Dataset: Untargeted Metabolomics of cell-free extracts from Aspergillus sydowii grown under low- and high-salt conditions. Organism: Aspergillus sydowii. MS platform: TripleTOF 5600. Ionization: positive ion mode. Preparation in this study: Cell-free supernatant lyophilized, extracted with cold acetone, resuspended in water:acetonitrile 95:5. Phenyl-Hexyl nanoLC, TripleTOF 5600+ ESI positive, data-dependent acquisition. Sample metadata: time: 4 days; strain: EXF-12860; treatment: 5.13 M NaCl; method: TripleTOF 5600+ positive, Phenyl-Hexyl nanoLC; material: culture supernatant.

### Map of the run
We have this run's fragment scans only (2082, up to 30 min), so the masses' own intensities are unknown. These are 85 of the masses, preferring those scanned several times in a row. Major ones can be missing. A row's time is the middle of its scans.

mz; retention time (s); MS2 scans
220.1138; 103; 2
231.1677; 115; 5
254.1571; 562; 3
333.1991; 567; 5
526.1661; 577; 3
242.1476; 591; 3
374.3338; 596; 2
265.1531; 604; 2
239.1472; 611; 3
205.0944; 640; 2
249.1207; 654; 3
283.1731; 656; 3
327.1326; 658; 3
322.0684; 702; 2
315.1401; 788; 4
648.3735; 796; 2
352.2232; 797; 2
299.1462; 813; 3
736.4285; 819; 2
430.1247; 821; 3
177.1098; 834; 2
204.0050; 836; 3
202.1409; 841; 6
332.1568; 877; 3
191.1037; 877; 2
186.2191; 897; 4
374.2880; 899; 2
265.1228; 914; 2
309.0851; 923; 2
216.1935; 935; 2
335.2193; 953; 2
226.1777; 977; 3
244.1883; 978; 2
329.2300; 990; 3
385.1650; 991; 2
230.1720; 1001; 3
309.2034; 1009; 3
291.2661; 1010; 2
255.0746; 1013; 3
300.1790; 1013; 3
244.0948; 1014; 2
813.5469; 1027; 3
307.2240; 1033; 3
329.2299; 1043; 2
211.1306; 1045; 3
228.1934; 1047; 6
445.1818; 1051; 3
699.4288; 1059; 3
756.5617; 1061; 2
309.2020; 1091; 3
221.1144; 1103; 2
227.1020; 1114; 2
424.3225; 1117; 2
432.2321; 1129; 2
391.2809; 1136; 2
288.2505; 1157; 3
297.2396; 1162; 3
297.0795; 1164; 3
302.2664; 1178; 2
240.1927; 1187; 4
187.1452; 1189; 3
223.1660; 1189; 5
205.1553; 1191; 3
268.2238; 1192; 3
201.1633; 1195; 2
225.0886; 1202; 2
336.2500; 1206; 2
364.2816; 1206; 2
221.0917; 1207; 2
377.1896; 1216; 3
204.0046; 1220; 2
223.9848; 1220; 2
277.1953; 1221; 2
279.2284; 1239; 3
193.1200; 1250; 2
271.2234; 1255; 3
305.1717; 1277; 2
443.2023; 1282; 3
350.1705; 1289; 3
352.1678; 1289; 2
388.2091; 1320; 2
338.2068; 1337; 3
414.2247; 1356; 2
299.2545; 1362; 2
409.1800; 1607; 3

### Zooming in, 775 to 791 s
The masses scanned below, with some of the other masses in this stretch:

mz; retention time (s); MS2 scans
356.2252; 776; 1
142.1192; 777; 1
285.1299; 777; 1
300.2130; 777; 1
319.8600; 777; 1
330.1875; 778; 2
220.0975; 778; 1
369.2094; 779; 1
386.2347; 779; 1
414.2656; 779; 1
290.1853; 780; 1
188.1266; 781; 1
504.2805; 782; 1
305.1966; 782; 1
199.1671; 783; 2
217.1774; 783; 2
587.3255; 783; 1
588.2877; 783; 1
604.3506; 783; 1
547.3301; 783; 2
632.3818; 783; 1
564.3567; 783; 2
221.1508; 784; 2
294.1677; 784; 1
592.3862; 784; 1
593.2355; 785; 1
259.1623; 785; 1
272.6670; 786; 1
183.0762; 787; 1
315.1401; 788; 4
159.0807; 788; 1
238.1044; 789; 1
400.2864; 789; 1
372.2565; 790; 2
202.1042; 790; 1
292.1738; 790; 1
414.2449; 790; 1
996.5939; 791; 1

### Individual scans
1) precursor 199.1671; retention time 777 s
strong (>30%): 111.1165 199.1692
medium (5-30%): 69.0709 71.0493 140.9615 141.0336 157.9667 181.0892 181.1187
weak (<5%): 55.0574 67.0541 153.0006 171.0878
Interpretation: Ion C12H23O2+, likely [M+H]+ of C12H22O2; structure open. A better scan would help confirm this. (p = 0.72).
Structure candidates, most likely first:
  1-Octen-3-yl butyrate, C=CC(CCCCC)OC(=O)CCC as [M+H]+ 0.11
  CC(C)C(=O)OCC(C)(C)C(O)C(C)C as [M+H-H2O]+ 0.03
  not listed 0.86
Peak assignments:
  199.1692: C12H23O2+ (precursor)
  111.1165: C8H15+ loss of C4H8O2
  71.0493: C4H7O+
  67.0541: C5H7+

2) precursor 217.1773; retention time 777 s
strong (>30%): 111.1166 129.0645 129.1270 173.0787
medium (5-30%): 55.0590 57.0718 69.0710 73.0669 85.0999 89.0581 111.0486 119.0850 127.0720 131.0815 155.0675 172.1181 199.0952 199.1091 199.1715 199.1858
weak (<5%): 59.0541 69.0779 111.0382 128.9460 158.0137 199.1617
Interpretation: Ion formula probably C12H25O3+. Another ion of the same compound would help confirm this.

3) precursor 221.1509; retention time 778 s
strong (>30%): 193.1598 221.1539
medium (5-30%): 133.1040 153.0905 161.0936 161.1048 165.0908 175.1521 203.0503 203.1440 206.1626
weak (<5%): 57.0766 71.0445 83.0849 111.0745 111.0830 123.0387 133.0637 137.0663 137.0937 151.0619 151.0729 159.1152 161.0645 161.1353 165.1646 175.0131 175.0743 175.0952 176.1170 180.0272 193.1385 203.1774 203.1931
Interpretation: Ion formula probably C14H21O2+. A better scan would help confirm this.

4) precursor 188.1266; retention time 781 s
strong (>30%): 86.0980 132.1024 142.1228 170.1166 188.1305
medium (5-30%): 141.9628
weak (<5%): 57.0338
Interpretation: [M+H]+ of Val-C4:0 (C9H17NO3); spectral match. CCCC(=O)NC(C(=O)O)C(C)C Regioisomers cannot be ruled out by MS2.
Peak assignments:
  170.1166: C9H16NO2+ loss of H2O
  142.1228: C8H16NO+ loss of CH2O2
  132.1024: C6H14NO2+ loss of C3H4O
  57.0338: C3H5O+

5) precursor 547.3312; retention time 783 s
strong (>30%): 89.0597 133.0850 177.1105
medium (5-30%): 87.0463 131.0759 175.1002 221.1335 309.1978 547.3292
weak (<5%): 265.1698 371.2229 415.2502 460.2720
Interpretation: Likely dodecaethylene glycol, OCCOCCOCCOCCOCCOCCOCCOCCOCCOCCOCCOCCO (C24H50O13, [M+H]+). A better scan would help confirm this. (p = 0.74).
Structure candidates for C24H50O13 [M+H]+, most likely first:
  dodecaethylene glycol, OCCOCCOCCOCCOCCOCCOCCOCCOCCOCCOCCOCCO 0.74
  not listed 0.26
Peak assignments:
  547.3292: C24H51O13+ (precursor)
  415.2502: C18H39O10+ (piece *OCCOCCOCCOCCOCCOCCOCCOCCOCCO)
  221.1335: C17H17+
  133.0850: C6H13O3+ (piece *CCOCCOCCO)
  89.0597: C4H9O2+ (piece *CCOCCO)

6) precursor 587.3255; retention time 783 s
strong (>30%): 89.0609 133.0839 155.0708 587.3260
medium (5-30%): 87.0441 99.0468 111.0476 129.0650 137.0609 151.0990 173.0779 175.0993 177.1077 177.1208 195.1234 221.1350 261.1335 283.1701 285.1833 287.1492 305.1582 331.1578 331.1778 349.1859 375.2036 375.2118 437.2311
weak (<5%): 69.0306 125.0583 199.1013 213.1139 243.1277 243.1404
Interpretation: Ion formula probably C26H51O14+. A better scan would help confirm this.

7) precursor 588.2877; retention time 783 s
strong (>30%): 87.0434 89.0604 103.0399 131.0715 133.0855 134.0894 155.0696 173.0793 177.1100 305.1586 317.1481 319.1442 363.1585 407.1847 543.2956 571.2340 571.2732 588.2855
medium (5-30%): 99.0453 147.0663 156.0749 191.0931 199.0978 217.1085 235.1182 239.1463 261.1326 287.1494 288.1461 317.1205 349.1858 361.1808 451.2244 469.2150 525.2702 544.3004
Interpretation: By mass alone: 89.0604 C4H9O2+, 87.0434 C4H7O2+. Formula: undetermined. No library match.

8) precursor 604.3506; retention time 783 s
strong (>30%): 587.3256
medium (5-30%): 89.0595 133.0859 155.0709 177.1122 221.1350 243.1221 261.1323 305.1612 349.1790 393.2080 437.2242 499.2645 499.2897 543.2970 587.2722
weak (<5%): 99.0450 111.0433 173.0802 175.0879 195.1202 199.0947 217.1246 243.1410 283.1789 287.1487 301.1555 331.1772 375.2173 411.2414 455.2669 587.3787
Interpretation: Ion C26H54NO14+, likely [M+NH4]+ of C26H50O14; structure open. (p = 0.95).
Peak assignments:
  587.3256: C26H51O14+ loss of NH3
  543.2970: C24H47O13+ loss of C2H7NO
  261.1323: C12H21O6+
  243.1221: C12H19O5+
  177.1122: C8H17O4+
  173.0802: C8H13O4+
  155.0709: C8H11O3+
  133.0859: C6H13O3+
  111.0433: C6H7O2+
  89.0595: C4H9O2+

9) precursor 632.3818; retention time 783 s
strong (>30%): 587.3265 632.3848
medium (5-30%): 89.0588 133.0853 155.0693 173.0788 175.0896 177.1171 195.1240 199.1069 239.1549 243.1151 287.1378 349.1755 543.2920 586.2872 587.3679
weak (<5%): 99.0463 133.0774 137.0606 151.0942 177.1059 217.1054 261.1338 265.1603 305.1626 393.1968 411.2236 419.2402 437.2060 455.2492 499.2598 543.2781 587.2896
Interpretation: Neutral losses: C2H7N to 587.3265. By mass alone: 89.0588 C4H9O2+. Formula: undetermined. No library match.

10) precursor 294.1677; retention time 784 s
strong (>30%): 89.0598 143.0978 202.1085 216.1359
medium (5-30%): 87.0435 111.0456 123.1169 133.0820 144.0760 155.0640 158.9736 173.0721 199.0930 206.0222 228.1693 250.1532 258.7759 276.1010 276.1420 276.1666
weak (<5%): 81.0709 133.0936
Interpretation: By mass alone: 144.0760 C5H10N3O2+, 123.1169 C9H15+, 89.0598 C4H9O2+, 87.0435 C4H7O2+. Formula: undetermined. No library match.

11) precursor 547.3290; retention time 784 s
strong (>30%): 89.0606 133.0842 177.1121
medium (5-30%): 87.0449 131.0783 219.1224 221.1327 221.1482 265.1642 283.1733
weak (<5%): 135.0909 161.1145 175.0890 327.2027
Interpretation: The ion is C24H51O13+. (p = 0.99).
Peak assignments:
  283.1733: C12H27O7+
  265.1642: C12H25O6+
  221.1327: C17H17+
  219.1224: C10H19O5+
  177.1121: C8H17O4+
  89.0606: C4H9O2+
  87.0449: C4H7O2+

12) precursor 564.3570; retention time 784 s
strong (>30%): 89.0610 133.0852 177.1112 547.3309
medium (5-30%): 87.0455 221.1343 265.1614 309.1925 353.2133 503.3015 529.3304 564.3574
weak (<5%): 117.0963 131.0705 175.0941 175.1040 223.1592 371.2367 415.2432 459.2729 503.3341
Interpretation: Appears at about the same time as scan 5, and together they fit one molecule, C24H50O13, as [M+H]+ there and [M+NH4]+ here. Likely dodecaethylene glycol, OCCOCCOCCOCCOCCOCCOCCOCCOCCOCCOCCOCCO (C24H50O13, [M+NH4]+). (p = 0.84). Class: Organooxygen compounds. A better scan would help confirm this.
Structure candidates for C24H50O13 [M+NH4]+, most likely first:
  dodecaethylene glycol, OCCOCCOCCOCCOCCOCCOCCOCCOCCOCCOCCOCCO 0.84
  not listed 0.16
Peak assignments:
  564.3574: C24H54NO13+ (precursor)
  547.3309: C24H51O13+ loss of NH3
  177.1112: C8H17O4+ (piece *CCOCCOCCOCCO)
  133.0852: C6H13O3+ (piece *CCOCCOCCO)
  131.0705: C6H11O3+

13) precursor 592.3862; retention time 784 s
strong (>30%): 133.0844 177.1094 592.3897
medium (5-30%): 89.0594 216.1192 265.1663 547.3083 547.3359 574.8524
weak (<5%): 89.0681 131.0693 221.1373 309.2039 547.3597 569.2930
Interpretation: Ion formula probably C26H58NO13+. A better scan would help confirm this.

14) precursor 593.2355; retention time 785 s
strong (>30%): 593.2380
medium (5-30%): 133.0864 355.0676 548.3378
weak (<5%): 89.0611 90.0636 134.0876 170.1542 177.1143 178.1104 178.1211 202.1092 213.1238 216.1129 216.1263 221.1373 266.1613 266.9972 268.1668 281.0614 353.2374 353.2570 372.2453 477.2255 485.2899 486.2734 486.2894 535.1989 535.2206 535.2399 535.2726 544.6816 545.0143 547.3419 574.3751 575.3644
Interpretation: By mass alone: 170.1542 C10H20NO+, 133.0864 C6H13O3+. Formula: undetermined. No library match.

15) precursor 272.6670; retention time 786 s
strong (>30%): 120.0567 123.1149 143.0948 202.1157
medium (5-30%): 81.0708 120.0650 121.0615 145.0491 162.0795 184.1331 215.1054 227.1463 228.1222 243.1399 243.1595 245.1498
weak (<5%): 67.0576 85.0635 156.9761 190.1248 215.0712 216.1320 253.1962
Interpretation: Formula: undetermined. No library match.

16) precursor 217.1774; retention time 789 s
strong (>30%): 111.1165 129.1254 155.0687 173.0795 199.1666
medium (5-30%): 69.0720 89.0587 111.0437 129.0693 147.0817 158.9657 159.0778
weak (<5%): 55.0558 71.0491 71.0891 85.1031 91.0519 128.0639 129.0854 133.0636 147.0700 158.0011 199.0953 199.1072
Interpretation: Ion formula probably C12H25O3+. Another ion of the same compound would help confirm this.

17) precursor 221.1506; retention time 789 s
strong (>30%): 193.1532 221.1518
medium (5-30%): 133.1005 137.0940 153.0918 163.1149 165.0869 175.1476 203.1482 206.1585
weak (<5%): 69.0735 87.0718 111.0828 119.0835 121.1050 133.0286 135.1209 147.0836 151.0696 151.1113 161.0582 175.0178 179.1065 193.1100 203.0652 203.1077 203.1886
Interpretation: The ion is C14H21O2+. A better scan would help confirm this.

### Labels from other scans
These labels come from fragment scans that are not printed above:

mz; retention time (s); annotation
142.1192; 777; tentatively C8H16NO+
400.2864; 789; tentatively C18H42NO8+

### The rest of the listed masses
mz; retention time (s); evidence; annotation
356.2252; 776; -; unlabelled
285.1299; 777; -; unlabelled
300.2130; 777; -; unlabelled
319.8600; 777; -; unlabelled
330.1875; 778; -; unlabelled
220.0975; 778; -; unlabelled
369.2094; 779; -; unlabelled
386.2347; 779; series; likely a PEG-type polymer or detergent, one of a series with steps of C2H4O
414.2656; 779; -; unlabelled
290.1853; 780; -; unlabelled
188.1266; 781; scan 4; putatively Val-C4:0, C9H17NO3 [M+H]+
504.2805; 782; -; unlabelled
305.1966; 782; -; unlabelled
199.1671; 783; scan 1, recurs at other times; probably C12H22O2 [M+H]+ (perhaps background, or a peak's tail)
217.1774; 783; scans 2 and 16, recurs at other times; tentatively C12H25O3+ (perhaps background, or a peak's tail)
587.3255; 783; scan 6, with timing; probably [M+H]+ of the molecule that gives 604.3506 (C26H50O14)
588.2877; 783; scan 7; unlabelled
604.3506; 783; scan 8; probably C26H50O14 [M+NH4]+
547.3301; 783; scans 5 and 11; likely dodecaethylene glycol, C24H50O13 [M+H]+, usually a lab contaminant
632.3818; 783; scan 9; unlabelled
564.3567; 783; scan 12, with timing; probably [M+NH4]+ of the molecule that gives 547.3301 (likely dodecaethylene glycol), usually a lab contaminant
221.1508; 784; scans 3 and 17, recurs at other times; tentatively C14H21O2+ (perhaps background, or a peak's tail)
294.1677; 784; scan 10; unlabelled
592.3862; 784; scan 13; tentatively C26H58NO13+, in a PEG-type series, so probably a contaminant
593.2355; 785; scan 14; unlabelled
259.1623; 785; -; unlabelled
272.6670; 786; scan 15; unlabelled
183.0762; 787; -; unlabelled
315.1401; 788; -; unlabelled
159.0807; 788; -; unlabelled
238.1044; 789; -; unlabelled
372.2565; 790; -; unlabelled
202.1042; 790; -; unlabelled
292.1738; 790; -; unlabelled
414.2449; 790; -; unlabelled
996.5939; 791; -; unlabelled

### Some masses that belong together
- At 783 s, 2 masses probably come from one molecule, C26H50O14: 604.3506 [M+NH4]+ and 587.3255 [M+H]+.
- At 783 s, 2 masses probably come from one molecule, likely dodecaethylene glycol (C24H50O13), usually a lab contaminant: 547.3301 [M+H]+ and 564.3567 [M+NH4]+.